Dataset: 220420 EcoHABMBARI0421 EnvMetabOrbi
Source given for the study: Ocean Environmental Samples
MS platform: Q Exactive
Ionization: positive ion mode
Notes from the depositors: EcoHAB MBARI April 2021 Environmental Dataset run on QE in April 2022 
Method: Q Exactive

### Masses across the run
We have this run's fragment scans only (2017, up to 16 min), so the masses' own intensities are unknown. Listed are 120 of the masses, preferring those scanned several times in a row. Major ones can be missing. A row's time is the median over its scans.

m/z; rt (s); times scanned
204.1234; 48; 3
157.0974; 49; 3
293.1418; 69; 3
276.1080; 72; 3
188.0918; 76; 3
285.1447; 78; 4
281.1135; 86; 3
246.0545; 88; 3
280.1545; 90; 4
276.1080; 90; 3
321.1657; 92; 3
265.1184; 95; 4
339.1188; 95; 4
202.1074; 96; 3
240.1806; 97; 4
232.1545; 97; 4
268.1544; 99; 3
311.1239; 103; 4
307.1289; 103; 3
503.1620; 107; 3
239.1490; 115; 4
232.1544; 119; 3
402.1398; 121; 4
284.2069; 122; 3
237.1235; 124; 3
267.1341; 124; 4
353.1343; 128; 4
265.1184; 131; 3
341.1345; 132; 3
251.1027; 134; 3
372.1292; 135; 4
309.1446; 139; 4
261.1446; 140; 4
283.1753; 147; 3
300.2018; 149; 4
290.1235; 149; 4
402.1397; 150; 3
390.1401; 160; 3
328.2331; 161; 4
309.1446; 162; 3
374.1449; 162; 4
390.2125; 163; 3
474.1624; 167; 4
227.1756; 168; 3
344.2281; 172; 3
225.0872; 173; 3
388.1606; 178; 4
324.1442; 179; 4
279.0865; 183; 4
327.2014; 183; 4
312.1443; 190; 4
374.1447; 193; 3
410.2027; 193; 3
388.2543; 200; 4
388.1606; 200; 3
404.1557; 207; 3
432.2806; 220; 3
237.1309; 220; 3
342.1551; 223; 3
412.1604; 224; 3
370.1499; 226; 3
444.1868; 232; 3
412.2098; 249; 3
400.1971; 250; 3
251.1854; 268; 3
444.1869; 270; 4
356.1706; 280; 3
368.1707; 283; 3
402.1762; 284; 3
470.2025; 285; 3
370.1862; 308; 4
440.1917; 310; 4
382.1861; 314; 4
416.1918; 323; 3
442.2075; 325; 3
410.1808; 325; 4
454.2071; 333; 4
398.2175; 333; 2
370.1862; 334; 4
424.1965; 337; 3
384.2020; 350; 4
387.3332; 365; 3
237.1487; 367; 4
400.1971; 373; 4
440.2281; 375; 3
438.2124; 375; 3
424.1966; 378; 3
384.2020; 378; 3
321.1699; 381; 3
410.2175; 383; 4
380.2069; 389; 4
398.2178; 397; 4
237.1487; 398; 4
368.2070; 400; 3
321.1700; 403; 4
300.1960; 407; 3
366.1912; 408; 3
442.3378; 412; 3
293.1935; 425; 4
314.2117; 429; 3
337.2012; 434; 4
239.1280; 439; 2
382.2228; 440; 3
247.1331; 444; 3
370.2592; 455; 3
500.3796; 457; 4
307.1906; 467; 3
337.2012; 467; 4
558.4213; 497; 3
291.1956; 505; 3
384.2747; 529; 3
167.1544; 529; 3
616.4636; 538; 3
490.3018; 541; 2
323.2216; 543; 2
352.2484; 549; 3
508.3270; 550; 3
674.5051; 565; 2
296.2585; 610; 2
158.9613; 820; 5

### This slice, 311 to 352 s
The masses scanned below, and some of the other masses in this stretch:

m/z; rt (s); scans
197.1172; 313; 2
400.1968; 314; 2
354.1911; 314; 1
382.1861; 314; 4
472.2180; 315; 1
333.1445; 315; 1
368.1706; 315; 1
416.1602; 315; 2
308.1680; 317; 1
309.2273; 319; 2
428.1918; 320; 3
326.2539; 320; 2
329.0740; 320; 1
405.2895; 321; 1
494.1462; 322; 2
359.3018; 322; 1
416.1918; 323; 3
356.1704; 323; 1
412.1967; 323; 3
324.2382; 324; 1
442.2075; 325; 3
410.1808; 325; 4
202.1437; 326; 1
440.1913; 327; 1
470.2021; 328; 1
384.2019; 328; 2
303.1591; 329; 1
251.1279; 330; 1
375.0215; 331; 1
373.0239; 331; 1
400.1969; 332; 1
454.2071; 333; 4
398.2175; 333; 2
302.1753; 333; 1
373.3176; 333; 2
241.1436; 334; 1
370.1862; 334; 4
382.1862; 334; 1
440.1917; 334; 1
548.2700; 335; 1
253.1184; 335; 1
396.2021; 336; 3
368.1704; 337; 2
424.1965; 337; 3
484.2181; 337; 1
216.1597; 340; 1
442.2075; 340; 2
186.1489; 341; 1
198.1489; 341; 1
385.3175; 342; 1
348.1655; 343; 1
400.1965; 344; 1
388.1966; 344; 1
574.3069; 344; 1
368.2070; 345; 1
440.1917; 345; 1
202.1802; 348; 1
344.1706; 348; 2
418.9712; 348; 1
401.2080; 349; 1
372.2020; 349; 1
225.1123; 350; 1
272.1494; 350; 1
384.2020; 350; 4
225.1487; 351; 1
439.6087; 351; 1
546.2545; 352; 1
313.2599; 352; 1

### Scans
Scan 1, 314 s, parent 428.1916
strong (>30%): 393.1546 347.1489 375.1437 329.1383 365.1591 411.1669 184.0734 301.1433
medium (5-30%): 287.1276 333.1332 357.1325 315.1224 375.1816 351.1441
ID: Best formula C20H26O9 as [M+NH4]+; not identified further.
Fragment ions:
- 287.1276 C17H19O4+
- 301.1433 C18H21O4+
- 315.1224 C18H19O5+
- 329.1383 C19H21O5+
- 333.1332 C18H21O6+
- 347.1489 C19H23O6+
- 351.1441 C18H23O7+
- 357.1325 C20H21O6+
- 365.1591 C19H25O7+
- 375.1437 C20H23O7+
- 393.1546 C20H25O8+

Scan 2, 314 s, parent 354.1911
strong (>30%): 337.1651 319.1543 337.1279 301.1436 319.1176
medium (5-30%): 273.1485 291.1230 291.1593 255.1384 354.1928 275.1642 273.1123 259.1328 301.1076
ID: C18H28NO6+; most likely C18H24O6 as [M+NH4]+. No structure assigned. Confidence 0.99.
Fragment ions:
- 255.1384 C17H19O2+
- 259.1328 C16H19O3+
- 273.1123 C16H17O4+
- 273.1485 C17H21O3+
- 275.1642 C17H23O3+
- 291.1230 C16H19O5+
- 291.1593 C17H23O4+
- 301.1436 C18H21O4+
- 319.1543 C18H23O5+
- 337.1651 C18H25O6+
- 354.1928 C18H28NO6+ (precursor)

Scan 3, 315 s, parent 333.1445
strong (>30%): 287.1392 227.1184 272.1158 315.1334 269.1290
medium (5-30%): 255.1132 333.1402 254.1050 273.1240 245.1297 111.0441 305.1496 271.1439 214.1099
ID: C17H21N2O5+; most likely C17H20N2O5 as [M+H]+. No structure assigned. Confidence 0.95.
Fragment ions:
- 111.0441 C6H7O2+
- 227.1184 C14H15N2O+
- 254.1050 C15H14N2O2+•
- 255.1132 C15H15N2O2+
- 269.1290 C16H17N2O2+
- 271.1439 C16H19N2O2+
- 272.1158 C15H16N2O3+•
- 273.1240 C15H17N2O3+
- 287.1392 C16H19N2O3+
- 305.1496 C16H21N2O4+
- 315.1334 C17H19N2O4+

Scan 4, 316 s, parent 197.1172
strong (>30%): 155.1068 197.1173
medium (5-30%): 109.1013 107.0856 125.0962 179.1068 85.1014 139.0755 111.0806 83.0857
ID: Composition C11H17O3+; not identified further. Confidence 1.00.
Fragment ions:
- 83.0857 C6H11+
- 85.1014 C6H13+
- 107.0856 C8H11+
- 109.1013 C8H13+
- 111.0806 C7H11O+
- 125.0962 C8H13O+
- 139.0755 C8H11O2+
- 155.1068 C9H15O2+
- 179.1068 C11H15O2+
- 197.1173 C11H17O3+ (precursor)

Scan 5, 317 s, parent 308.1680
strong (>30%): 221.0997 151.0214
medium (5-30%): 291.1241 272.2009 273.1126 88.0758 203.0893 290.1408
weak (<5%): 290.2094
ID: Composition C17H26NO2S+; not identified further. This scan alone may not settle the call. Confidence 0.95.
Fragment ions:
- 88.0758 C4H10NO+
- 151.0214 C8H7OS+
- 203.0893 C13H15S+
- 221.0997 C13H17OS+

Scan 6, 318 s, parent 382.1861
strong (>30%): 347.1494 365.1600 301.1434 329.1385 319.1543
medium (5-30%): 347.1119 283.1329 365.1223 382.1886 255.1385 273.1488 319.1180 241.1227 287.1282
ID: C19H28NO7+; most likely C19H24O7 as [M+NH4]+. No structure assigned. Confidence 0.98.
Fragment ions:
- 241.1227 C16H17O2+
- 255.1385 C17H19O2+
- 273.1488 C17H21O3+
- 283.1329 C18H19O3+
- 287.1282 C17H19O4+
- 301.1434 C18H21O4+
- 319.1180 C17H19O6+
- 319.1543 C18H23O5+
- 329.1385 C19H21O5+
- 347.1494 C19H23O6+
- 365.1600 C19H25O7+
- 382.1886 C19H28NO7+ (precursor)

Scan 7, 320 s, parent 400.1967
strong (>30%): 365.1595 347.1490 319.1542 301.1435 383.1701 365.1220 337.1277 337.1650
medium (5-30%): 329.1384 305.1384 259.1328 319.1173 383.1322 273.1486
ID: C19H30NO8+; most likely C19H26O8 as [M+NH4]+. No structure assigned. Confidence 0.94.
Fragment ions:
- 259.1328 C16H19O3+
- 273.1486 C17H21O3+
- 301.1435 C18H21O4+
- 305.1384 C17H21O5+
- 319.1173 C17H19O6+
- 319.1542 C18H23O5+
- 329.1384 C19H21O5+
- 337.1277 C17H21O7+
- 337.1650 C18H25O6+
- 347.1490 C19H23O6+
- 365.1595 C19H25O7+
- 383.1701 C19H27O8+

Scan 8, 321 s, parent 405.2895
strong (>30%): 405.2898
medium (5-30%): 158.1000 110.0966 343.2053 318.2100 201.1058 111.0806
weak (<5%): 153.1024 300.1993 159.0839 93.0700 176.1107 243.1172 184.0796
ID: Small ions: 153.1024 C8H13N2O+, 111.0806 C7H11O+, 110.0966 C7H12N+, 93.0700 C7H9+.

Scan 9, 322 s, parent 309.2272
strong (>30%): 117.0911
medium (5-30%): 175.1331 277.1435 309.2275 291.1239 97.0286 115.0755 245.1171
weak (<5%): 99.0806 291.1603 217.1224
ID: C15H33O6+; most likely C15H32O6 as [M+H]+. No structure assigned. Confidence 0.96.
Fragment ions:
- 97.0286 C5H5O2+
- 99.0806 C6H11O+
- 115.0755 C6H11O2+
- 117.0911 C6H13O2+
- 175.1331 C9H19O3+
- 309.2275 C15H33O6+ (precursor)

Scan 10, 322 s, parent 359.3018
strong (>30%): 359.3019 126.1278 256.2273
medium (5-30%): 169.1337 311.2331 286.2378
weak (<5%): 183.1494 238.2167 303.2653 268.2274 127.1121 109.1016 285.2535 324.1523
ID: Small ions: 169.1337 C9H17N2O+, 127.1121 C8H15O+, 126.1278 C8H16N+, 109.1016 C8H13+. Ranked ion formulas (unconfirmed): C18H39N4O3+, score 0.32.

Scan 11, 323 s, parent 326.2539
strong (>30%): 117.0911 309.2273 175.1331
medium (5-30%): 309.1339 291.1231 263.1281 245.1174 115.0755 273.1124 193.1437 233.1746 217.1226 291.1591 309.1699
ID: Elutes with scan 9, and the two masses fit one molecule, C15H32O6, as [M+H]+ there and [M+NH4]+ here. So this ion is probably C15H36NO6+.
Fragment ions:
- 115.0755 C6H11O2+
- 117.0911 C6H13O2+
- 175.1331 C9H19O3+
- 193.1437 C9H21O4+
- 233.1746 C12H25O4+
- 309.2273 C15H33O6+

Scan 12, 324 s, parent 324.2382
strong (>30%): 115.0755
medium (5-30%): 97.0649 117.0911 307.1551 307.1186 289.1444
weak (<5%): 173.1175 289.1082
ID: C15H34NO6+; most likely C15H30O6 as [M+NH4]+. No structure assigned. Confidence 0.98.
Fragment ions:
- 97.0649 C6H9O+
- 115.0755 C6H11O2+
- 117.0911 C6H13O2+
- 173.1175 C9H17O3+

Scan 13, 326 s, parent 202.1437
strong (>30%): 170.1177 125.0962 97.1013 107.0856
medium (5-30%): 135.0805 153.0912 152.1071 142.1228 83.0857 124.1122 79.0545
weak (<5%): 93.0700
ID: C10H20NO3+; most likely C10H19NO3 as [M+H]+. No structure assigned. Confidence 0.99. Class: Fatty Acyls.
Structure candidates for C10H19NO3 [M+H]+, most likely first:
- methyl 9-amino-9-oxononanoate, COC(=O)CCCCCCCC(N)=O 42%
- 10-amino-10-oxodecanoic acid, NC(=O)CCCCCCCCC(=O)O 3%
- 8-amino-3,6-dimethyl-8-oxooctanoic acid, CC(CCC(C)CC(=O)O)CC(N)=O 3%
- something else 52%
Fragment ions:
- 79.0545 C6H7+
- 83.0857 C6H11+
- 93.0700 C7H9+
- 97.1013 C7H13+
- 107.0856 C8H11+
- 124.1122 C8H14N+
- 125.0962 C8H13O+
- 135.0805 C9H11O+
- 142.1228 C8H16NO+
- 152.1071 C9H14NO+
- 153.0912 C9H13O2+
- 170.1177 C9H16NO2+

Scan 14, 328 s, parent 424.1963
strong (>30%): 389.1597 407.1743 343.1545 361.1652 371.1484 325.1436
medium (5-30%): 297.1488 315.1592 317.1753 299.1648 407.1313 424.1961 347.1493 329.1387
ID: C21H30NO8+; most likely C21H26O8 as [M+NH4]+. No structure assigned. Confidence 0.93.
Fragment ions:
- 297.1488 C19H21O3+
- 299.1648 C19H23O3+
- 315.1592 C19H23O4+
- 317.1753 C19H25O4+
- 325.1436 C20H21O4+
- 329.1387 C19H21O5+
- 343.1545 C20H23O5+
- 347.1493 C19H23O6+
- 361.1652 C20H25O6+
- 371.1484 C21H23O6+
- 389.1597 C21H25O7+
- 424.1961 C21H30NO8+ (precursor)

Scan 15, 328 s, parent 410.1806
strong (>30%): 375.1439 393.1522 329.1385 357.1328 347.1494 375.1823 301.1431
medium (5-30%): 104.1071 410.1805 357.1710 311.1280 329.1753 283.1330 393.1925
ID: Composition C20H28NO8+; not identified further. Confidence 0.99.
Fragment ions:
- 283.1330 C18H19O3+
- 301.1431 C18H21O4+
- 311.1280 C19H19O4+
- 329.1385 C19H21O5+
- 347.1494 C19H23O6+
- 357.1328 C20H21O6+
- 375.1439 C20H23O7+
- 410.1805 C20H28NO8+ (precursor)

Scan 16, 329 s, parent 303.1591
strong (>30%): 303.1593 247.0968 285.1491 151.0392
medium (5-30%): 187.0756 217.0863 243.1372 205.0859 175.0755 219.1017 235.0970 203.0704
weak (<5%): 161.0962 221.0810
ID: Composition C18H23O4+; not identified further. Confidence 1.00.
Fragment ions:
- 151.0392 C8H7O3+
- 161.0962 C11H13O+
- 175.0755 C11H11O2+
- 187.0756 C12H11O2+
- 203.0704 C12H11O3+
- 205.0859 C12H13O3+
- 217.0863 C13H13O3+
- 219.1017 C13H15O3+
- 221.0810 C12H13O4+
- 235.0970 C13H15O4+
- 243.1372 C16H19O2+
- 247.0968 C14H15O4+
- 285.1491 C18H21O3+
- 303.1593 C18H23O4+ (precursor)

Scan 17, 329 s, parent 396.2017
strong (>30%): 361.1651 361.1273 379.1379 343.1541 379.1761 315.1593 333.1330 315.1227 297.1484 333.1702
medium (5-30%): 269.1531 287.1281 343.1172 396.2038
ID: C20H30NO7+; most likely C20H26O7 as [M+NH4]+. No structure assigned. Confidence 0.99.
Fragment ions:
- 269.1531 C18H21O2+
- 287.1281 C17H19O4+
- 297.1484 C19H21O3+
- 315.1227 C18H19O5+
- 315.1593 C19H23O4+
- 333.1330 C18H21O6+
- 333.1702 C19H25O5+
- 343.1541 C20H23O5+
- 361.1651 C20H25O6+
- 379.1761 C20H27O7+
- 396.2038 C20H30NO7+ (precursor)

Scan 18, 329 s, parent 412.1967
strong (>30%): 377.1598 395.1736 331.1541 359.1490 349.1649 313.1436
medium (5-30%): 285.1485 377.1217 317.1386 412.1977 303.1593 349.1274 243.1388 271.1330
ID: C20H30NO8+; most likely C20H26O8 as [M+NH4]+. No structure assigned. Confidence 0.96.
Fragment ions:
- 243.1388 C16H19O2+
- 271.1330 C17H19O3+
- 285.1485 C18H21O3+
- 303.1593 C18H23O4+
- 313.1436 C19H21O4+
- 317.1386 C18H21O5+
- 331.1541 C19H23O5+
- 349.1274 C18H21O7+
- 349.1649 C19H25O6+
- 359.1490 C20H23O6+
- 377.1598 C20H25O7+
- 412.1977 C20H30NO8+ (precursor)

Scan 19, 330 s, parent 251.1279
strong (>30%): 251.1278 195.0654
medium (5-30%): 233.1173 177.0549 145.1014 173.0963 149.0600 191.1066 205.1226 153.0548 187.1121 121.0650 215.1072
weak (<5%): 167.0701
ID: C14H19O4+; most likely C14H18O4 as [M+H]+. No structure assigned. Confidence 0.93.
Fragment ions:
- 121.0650 C8H9O+
- 145.1014 C11H13+
- 149.0600 C9H9O2+
- 153.0548 C8H9O3+
- 167.0701 C9H11O3+
- 173.0963 C12H13O+
- 177.0549 C10H9O3+
- 187.1121 C13H15O+
- 191.1066 C12H15O2+
- 195.0654 C10H11O4+
- 205.1226 C13H17O2+
- 215.1072 C14H15O2+
- 233.1173 C14H17O3+
- 251.1278 C14H19O4+ (precursor)

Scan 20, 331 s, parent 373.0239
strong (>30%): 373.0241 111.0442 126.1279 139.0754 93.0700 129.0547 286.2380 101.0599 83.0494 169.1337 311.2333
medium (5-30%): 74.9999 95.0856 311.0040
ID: Small ions: 169.1337 C9H17N2O+, 139.0754 C8H11O2+, 129.0547 C6H9O3+, 126.1279 C8H16N+, 111.0442 C6H7O2+, 101.0599 C5H9O2+, 95.0856 C7H11+, 93.0700 C7H9+, 83.0494 C5H7O+.

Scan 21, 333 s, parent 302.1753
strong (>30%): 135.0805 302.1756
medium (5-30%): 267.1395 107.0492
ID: Composition C18H24NO3+; not identified further. Confidence 1.00. Class: Benzene and substituted derivatives.
Fragment ions:
- 107.0492 C7H7O+
- 135.0805 C9H11O+
- 302.1756 C18H24NO3+ (precursor)

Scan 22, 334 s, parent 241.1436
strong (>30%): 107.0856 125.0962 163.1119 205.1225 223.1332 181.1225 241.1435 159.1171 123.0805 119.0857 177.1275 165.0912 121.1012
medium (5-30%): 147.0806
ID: C13H21O4+; most likely C13H20O4 as [M+H]+. No structure assigned. Confidence 0.86.
Fragment ions:
- 107.0856 C8H11+
- 119.0857 C9H11+
- 121.1012 C9H13+
- 123.0805 C8H11O+
- 125.0962 C8H13O+
- 147.0806 C10H11O+
- 159.1171 C12H15+
- 163.1119 C11H15O+
- 165.0912 C10H13O2+
- 177.1275 C12H17O+
- 181.1225 C11H17O2+
- 205.1225 C13H17O2+
- 223.1332 C13H19O3+
- 241.1435 C13H21O4+ (precursor)

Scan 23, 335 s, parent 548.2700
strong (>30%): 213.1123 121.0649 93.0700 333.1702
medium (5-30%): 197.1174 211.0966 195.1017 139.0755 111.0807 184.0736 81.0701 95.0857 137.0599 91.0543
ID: C25H42NO12+; most likely C25H38O12 as [M+NH4]+. No structure assigned. Confidence 0.97.
Fragment ions:
- 81.0701 C6H9+
- 91.0543 C7H7+
- 93.0700 C7H9+
- 95.0857 C7H11+
- 111.0807 C7H11O+
- 121.0649 C8H9O+
- 137.0599 C8H9O2+
- 139.0755 C8H11O2+
- 195.1017 C11H15O3+
- 197.1174 C11H17O3+
- 211.0966 C11H15O4+
- 213.1123 C11H17O4+

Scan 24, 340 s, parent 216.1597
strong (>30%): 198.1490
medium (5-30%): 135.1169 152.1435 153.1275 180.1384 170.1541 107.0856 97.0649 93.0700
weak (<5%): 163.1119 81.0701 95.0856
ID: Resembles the [M+H]+ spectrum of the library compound (CCCC(C)CC(CN)CC(=O)O, m/z 188.1645); the precursor differs by +CO. Formula C11H21NO3, [M+H]+. Treat the relationship as a lead only.
Fragment ions:
- 81.0701 C6H9+
- 93.0700 C7H9+
- 95.0856 C7H11+
- 97.0649 C6H9O+
- 107.0856 C8H11+
- 135.1169 C10H15+
- 152.1435 C10H18N+
- 153.1275 C10H17O+
- 163.1119 C11H15O+
- 170.1541 C10H20NO+
- 180.1384 C11H18NO+
- 198.1490 C11H20NO2+

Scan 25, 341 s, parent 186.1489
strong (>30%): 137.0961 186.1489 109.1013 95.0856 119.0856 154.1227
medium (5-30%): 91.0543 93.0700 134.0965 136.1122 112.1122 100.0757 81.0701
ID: Composition C10H20NO2+; not identified further. Confidence 1.00.
Fragment ions:
- 81.0701 C6H9+
- 91.0543 C7H7+
- 93.0700 C7H9+
- 95.0856 C7H11+
- 100.0757 C5H10NO+
- 109.1013 C8H13+
- 112.1122 C7H14N+
- 119.0856 C9H11+
- 134.0965 C9H12N+
- 136.1122 C9H14N+
- 137.0961 C9H13O+
- 154.1227 C9H16NO+
- 186.1489 C10H20NO2+ (precursor)

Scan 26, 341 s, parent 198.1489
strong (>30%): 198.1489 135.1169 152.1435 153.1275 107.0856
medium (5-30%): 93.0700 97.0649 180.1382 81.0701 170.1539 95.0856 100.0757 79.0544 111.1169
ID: Appears at about the same time as scan 24, and together they fit one molecule, C11H21NO3, as [M+H]+ there and [M+H-H2O]+ here. So this ion is probably C11H20NO2+.
Fragment ions:
- 79.0544 C6H7+
- 81.0701 C6H9+
- 93.0700 C7H9+
- 95.0856 C7H11+
- 97.0649 C6H9O+
- 100.0757 C5H10NO+
- 107.0856 C8H11+
- 111.1169 C8H15+
- 135.1169 C10H15+
- 152.1435 C10H18N+
- 153.1275 C10H17O+
- 170.1539 C10H20NO+
- 180.1382 C11H18NO+
- 198.1489 C11H20NO2+ (precursor)

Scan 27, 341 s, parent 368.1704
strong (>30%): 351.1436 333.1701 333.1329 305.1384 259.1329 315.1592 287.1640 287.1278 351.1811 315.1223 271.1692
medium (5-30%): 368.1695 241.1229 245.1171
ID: C18H26NO7+; most likely C18H22O7 as [M+NH4]+. No structure assigned. Confidence 0.96.
Fragment ions:
- 241.1229 C16H17O2+
- 245.1171 C15H17O3+
- 259.1329 C16H19O3+
- 287.1278 C17H19O4+
- 305.1384 C17H21O5+
- 315.1223 C18H19O5+
- 333.1329 C18H21O6+
- 351.1436 C18H23O7+
- 368.1695 C18H26NO7+ (precursor)

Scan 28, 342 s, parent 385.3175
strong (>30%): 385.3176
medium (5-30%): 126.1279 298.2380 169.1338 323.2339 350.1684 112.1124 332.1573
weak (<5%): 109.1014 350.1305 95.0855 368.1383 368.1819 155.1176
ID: Small ions: 169.1338 C9H17N2O+, 155.1176 C8H15N2O+, 126.1279 C8H16N+, 112.1124 C7H14N+, 109.1014 C8H13+, 95.0855 C7H11+. Ranked ion formulas (unconfirmed): C20H41N4O3+, score 0.12.

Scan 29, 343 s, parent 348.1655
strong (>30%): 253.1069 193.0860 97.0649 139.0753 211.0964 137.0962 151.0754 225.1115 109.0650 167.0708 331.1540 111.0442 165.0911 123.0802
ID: C15H26NO8+; most likely C15H22O8 as [M+NH4]+. No structure assigned. Confidence 0.96.
Fragment ions:
- 97.0649 C6H9O+
- 109.0650 C7H9O+
- 111.0442 C6H7O2+
- 123.0802 C8H11O+
- 137.0962 C9H13O+
- 139.0753 C8H11O2+
- 151.0754 C9H11O2+
- 165.0911 C10H13O2+
- 167.0708 C9H11O3+
- 211.0964 C11H15O4+
- 225.1115 C12H17O4+
- 253.1069 C13H17O5+

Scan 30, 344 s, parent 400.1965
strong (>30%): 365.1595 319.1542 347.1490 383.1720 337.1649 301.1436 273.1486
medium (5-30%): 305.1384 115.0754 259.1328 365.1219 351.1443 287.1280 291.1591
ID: C19H30NO8+; most likely C19H26O8 as [M+NH4]+. No structure assigned. Confidence 0.96.
Fragment ions:
- 115.0754 C6H11O2+
- 259.1328 C16H19O3+
- 273.1486 C17H21O3+
- 287.1280 C17H19O4+
- 291.1591 C17H23O4+
- 301.1436 C18H21O4+
- 305.1384 C17H21O5+
- 319.1542 C18H23O5+
- 337.1649 C18H25O6+
- 347.1490 C19H23O6+
- 351.1443 C18H23O7+
- 365.1595 C19H25O7+

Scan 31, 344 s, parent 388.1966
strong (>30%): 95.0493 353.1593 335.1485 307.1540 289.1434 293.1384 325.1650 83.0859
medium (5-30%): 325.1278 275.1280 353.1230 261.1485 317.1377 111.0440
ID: C18H30NO8+; most likely C18H26O8 as [M+NH4]+. No structure assigned. Confidence 0.93.
Fragment ions:
- 83.0859 C6H11+
- 95.0493 C6H7O+
- 111.0440 C6H7O2+
- 261.1485 C16H21O3+
- 275.1280 C16H19O4+
- 289.1434 C17H21O4+
- 293.1384 C16H21O5+
- 307.1540 C17H23O5+
- 317.1377 C18H21O5+
- 325.1278 C16H21O7+
- 325.1650 C17H25O6+
- 335.1485 C18H23O6+
- 353.1593 C18H25O7+

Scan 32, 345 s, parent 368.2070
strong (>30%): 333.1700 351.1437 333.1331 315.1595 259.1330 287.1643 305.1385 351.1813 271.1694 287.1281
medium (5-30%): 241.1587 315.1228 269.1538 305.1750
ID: C19H30NO6+; most likely C19H26O6 as [M+NH4]+. No structure assigned. Confidence 0.99.
Fragment ions:
- 241.1587 C17H21O+
- 259.1330 C16H19O3+
- 269.1538 C18H21O2+
- 271.1694 C18H23O2+
- 287.1281 C17H19O4+
- 287.1643 C18H23O3+
- 305.1385 C17H21O5+
- 305.1750 C18H25O4+
- 315.1595 C19H23O4+
- 333.1700 C19H25O5+
- 351.1813 C19H27O6+

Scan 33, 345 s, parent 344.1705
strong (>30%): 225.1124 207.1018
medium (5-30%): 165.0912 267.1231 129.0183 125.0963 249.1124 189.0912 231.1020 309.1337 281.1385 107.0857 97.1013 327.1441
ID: C16H26NO7+; most likely C16H22O7 as [M+NH4]+. No structure assigned. Confidence 1.00.
Fragment ions:
- 97.1013 C7H13+
- 107.0857 C8H11+
- 125.0963 C8H13O+
- 129.0183 C5H5O4+
- 165.0912 C10H13O2+
- 189.0912 C12H13O2+
- 207.1018 C12H15O3+
- 225.1124 C12H17O4+
- 231.1020 C14H15O3+
- 249.1124 C14H17O4+
- 267.1231 C14H19O5+
- 281.1385 C15H21O5+
- 309.1337 C16H21O6+
- 327.1441 C16H23O7+

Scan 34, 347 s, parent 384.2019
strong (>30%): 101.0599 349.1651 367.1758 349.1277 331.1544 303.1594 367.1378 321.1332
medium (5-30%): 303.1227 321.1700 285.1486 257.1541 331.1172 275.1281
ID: C19H30NO7+; most likely C19H26O7 as [M+NH4]+. No structure assigned. Confidence 0.98.
Fragment ions:
- 101.0599 C5H9O2+
- 257.1541 C17H21O2+
- 275.1281 C16H19O4+
- 285.1486 C18H21O3+
- 303.1227 C17H19O5+
- 303.1594 C18H23O4+
- 321.1332 C17H21O6+
- 321.1700 C18H25O5+
- 331.1544 C19H23O5+
- 349.1651 C19H25O6+
- 367.1758 C19H27O7+

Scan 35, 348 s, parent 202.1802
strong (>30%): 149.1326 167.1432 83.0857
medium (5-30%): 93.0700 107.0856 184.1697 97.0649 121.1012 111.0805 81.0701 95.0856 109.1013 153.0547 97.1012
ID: Composition C11H24NO2+; not identified further. Confidence 1.00.
Fragment ions:
- 81.0701 C6H9+
- 83.0857 C6H11+
- 93.0700 C7H9+
- 95.0856 C7H11+
- 97.0649 C6H9O+
- 97.1012 C7H13+
- 107.0856 C8H11+
- 109.1013 C8H13+
- 111.0805 C7H11O+
- 121.1012 C9H13+
- 149.1326 C11H17+
- 167.1432 C11H19O+
- 184.1697 C11H22NO+

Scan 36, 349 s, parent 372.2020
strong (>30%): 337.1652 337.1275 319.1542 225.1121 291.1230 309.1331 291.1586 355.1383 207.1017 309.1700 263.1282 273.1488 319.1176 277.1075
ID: Composition C18H30NO7+; not identified further. Confidence 0.97.
Fragment ions:
- 207.1017 C12H15O3+
- 225.1121 C12H17O4+
- 263.1282 C15H19O4+
- 273.1488 C17H21O3+
- 277.1075 C15H17O5+
- 291.1230 C16H19O5+
- 291.1586 C17H23O4+
- 309.1331 C16H21O6+
- 309.1700 C17H25O5+
- 319.1542 C18H23O5+
- 337.1652 C18H25O6+

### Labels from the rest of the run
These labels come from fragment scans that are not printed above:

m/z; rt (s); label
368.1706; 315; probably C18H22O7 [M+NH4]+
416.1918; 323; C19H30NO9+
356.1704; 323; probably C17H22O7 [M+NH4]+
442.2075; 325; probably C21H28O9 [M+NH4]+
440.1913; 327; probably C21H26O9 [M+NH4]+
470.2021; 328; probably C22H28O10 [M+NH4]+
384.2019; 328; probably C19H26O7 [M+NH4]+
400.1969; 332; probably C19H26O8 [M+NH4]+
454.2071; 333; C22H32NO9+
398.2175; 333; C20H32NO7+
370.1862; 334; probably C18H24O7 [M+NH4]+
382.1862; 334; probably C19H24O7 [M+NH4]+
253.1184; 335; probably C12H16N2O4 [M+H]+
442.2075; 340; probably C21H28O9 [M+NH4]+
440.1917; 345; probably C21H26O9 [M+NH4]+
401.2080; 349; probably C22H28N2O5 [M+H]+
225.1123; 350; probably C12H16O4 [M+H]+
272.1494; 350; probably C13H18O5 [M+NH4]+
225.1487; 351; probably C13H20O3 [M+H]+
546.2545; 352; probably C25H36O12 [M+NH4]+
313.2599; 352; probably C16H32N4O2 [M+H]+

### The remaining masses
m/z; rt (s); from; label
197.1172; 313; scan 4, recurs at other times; C11H17O3+ (perhaps background, or a peak's tail)
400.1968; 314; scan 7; probably C19H26O8 [M+NH4]+
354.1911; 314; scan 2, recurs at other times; probably C18H24O6 [M+NH4]+ (perhaps background, or a peak's tail)
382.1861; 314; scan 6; probably C19H24O7 [M+NH4]+
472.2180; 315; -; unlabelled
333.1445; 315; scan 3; probably C17H20N2O5 [M+H]+
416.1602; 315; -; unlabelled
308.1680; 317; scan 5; probably C17H26NO2S+
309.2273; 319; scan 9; probably C15H32O6 [M+H]+
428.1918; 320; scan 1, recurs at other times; probably C20H26O9 [M+NH4]+ (perhaps background, or a peak's tail)
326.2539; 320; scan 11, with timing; probably [M+NH4]+ of the molecule that gives 309.2273 (C15H32O6)
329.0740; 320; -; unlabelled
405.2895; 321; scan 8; unlabelled
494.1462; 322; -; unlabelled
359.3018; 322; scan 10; unlabelled
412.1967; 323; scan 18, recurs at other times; probably C20H26O8 [M+NH4]+ (perhaps background, or a peak's tail)
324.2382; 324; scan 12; probably C15H30O6 [M+NH4]+
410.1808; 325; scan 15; C20H28NO8+
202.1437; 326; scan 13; probably C10H19NO3 [M+H]+
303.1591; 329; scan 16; C18H23O4+
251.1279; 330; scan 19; probably C14H18O4 [M+H]+
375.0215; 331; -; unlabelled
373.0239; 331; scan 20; unlabelled
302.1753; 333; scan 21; C18H24NO3+
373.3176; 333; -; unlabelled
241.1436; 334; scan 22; probably C13H20O4 [M+H]+
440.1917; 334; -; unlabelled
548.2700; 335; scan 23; probably C25H38O12 [M+NH4]+
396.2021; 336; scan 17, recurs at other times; probably C20H26O7 [M+NH4]+ (perhaps background, or a peak's tail)
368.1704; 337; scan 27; probably C18H22O7 [M+NH4]+
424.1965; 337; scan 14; probably C21H26O8 [M+NH4]+
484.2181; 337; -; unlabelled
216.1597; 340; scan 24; probably C11H21NO3 [M+H]+
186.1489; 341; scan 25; C10H20NO2+
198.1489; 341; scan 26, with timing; probably [M+H-H2O]+ of the molecule that gives 216.1597 (C11H21NO3)
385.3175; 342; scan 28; unlabelled
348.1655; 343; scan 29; probably C15H22O8 [M+NH4]+
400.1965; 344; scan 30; probably C19H26O8 [M+NH4]+
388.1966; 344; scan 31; probably C18H26O8 [M+NH4]+
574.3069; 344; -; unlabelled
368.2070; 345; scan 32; probably C19H26O6 [M+NH4]+
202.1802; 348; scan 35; C11H24NO2+
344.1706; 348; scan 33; probably C16H22O7 [M+NH4]+
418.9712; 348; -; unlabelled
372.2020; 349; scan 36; C18H30NO7+
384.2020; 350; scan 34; probably C19H26O7 [M+NH4]+
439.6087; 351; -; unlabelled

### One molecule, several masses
- At 319 s, 2 masses probably come from one molecule, C15H32O6: 309.2273 [M+H]+ and 326.2539 [M+NH4]+.
- At 340 s, 2 masses probably come from one molecule, C11H21NO3: 216.1597 [M+H]+ and 198.1489 [M+H-H2O]+.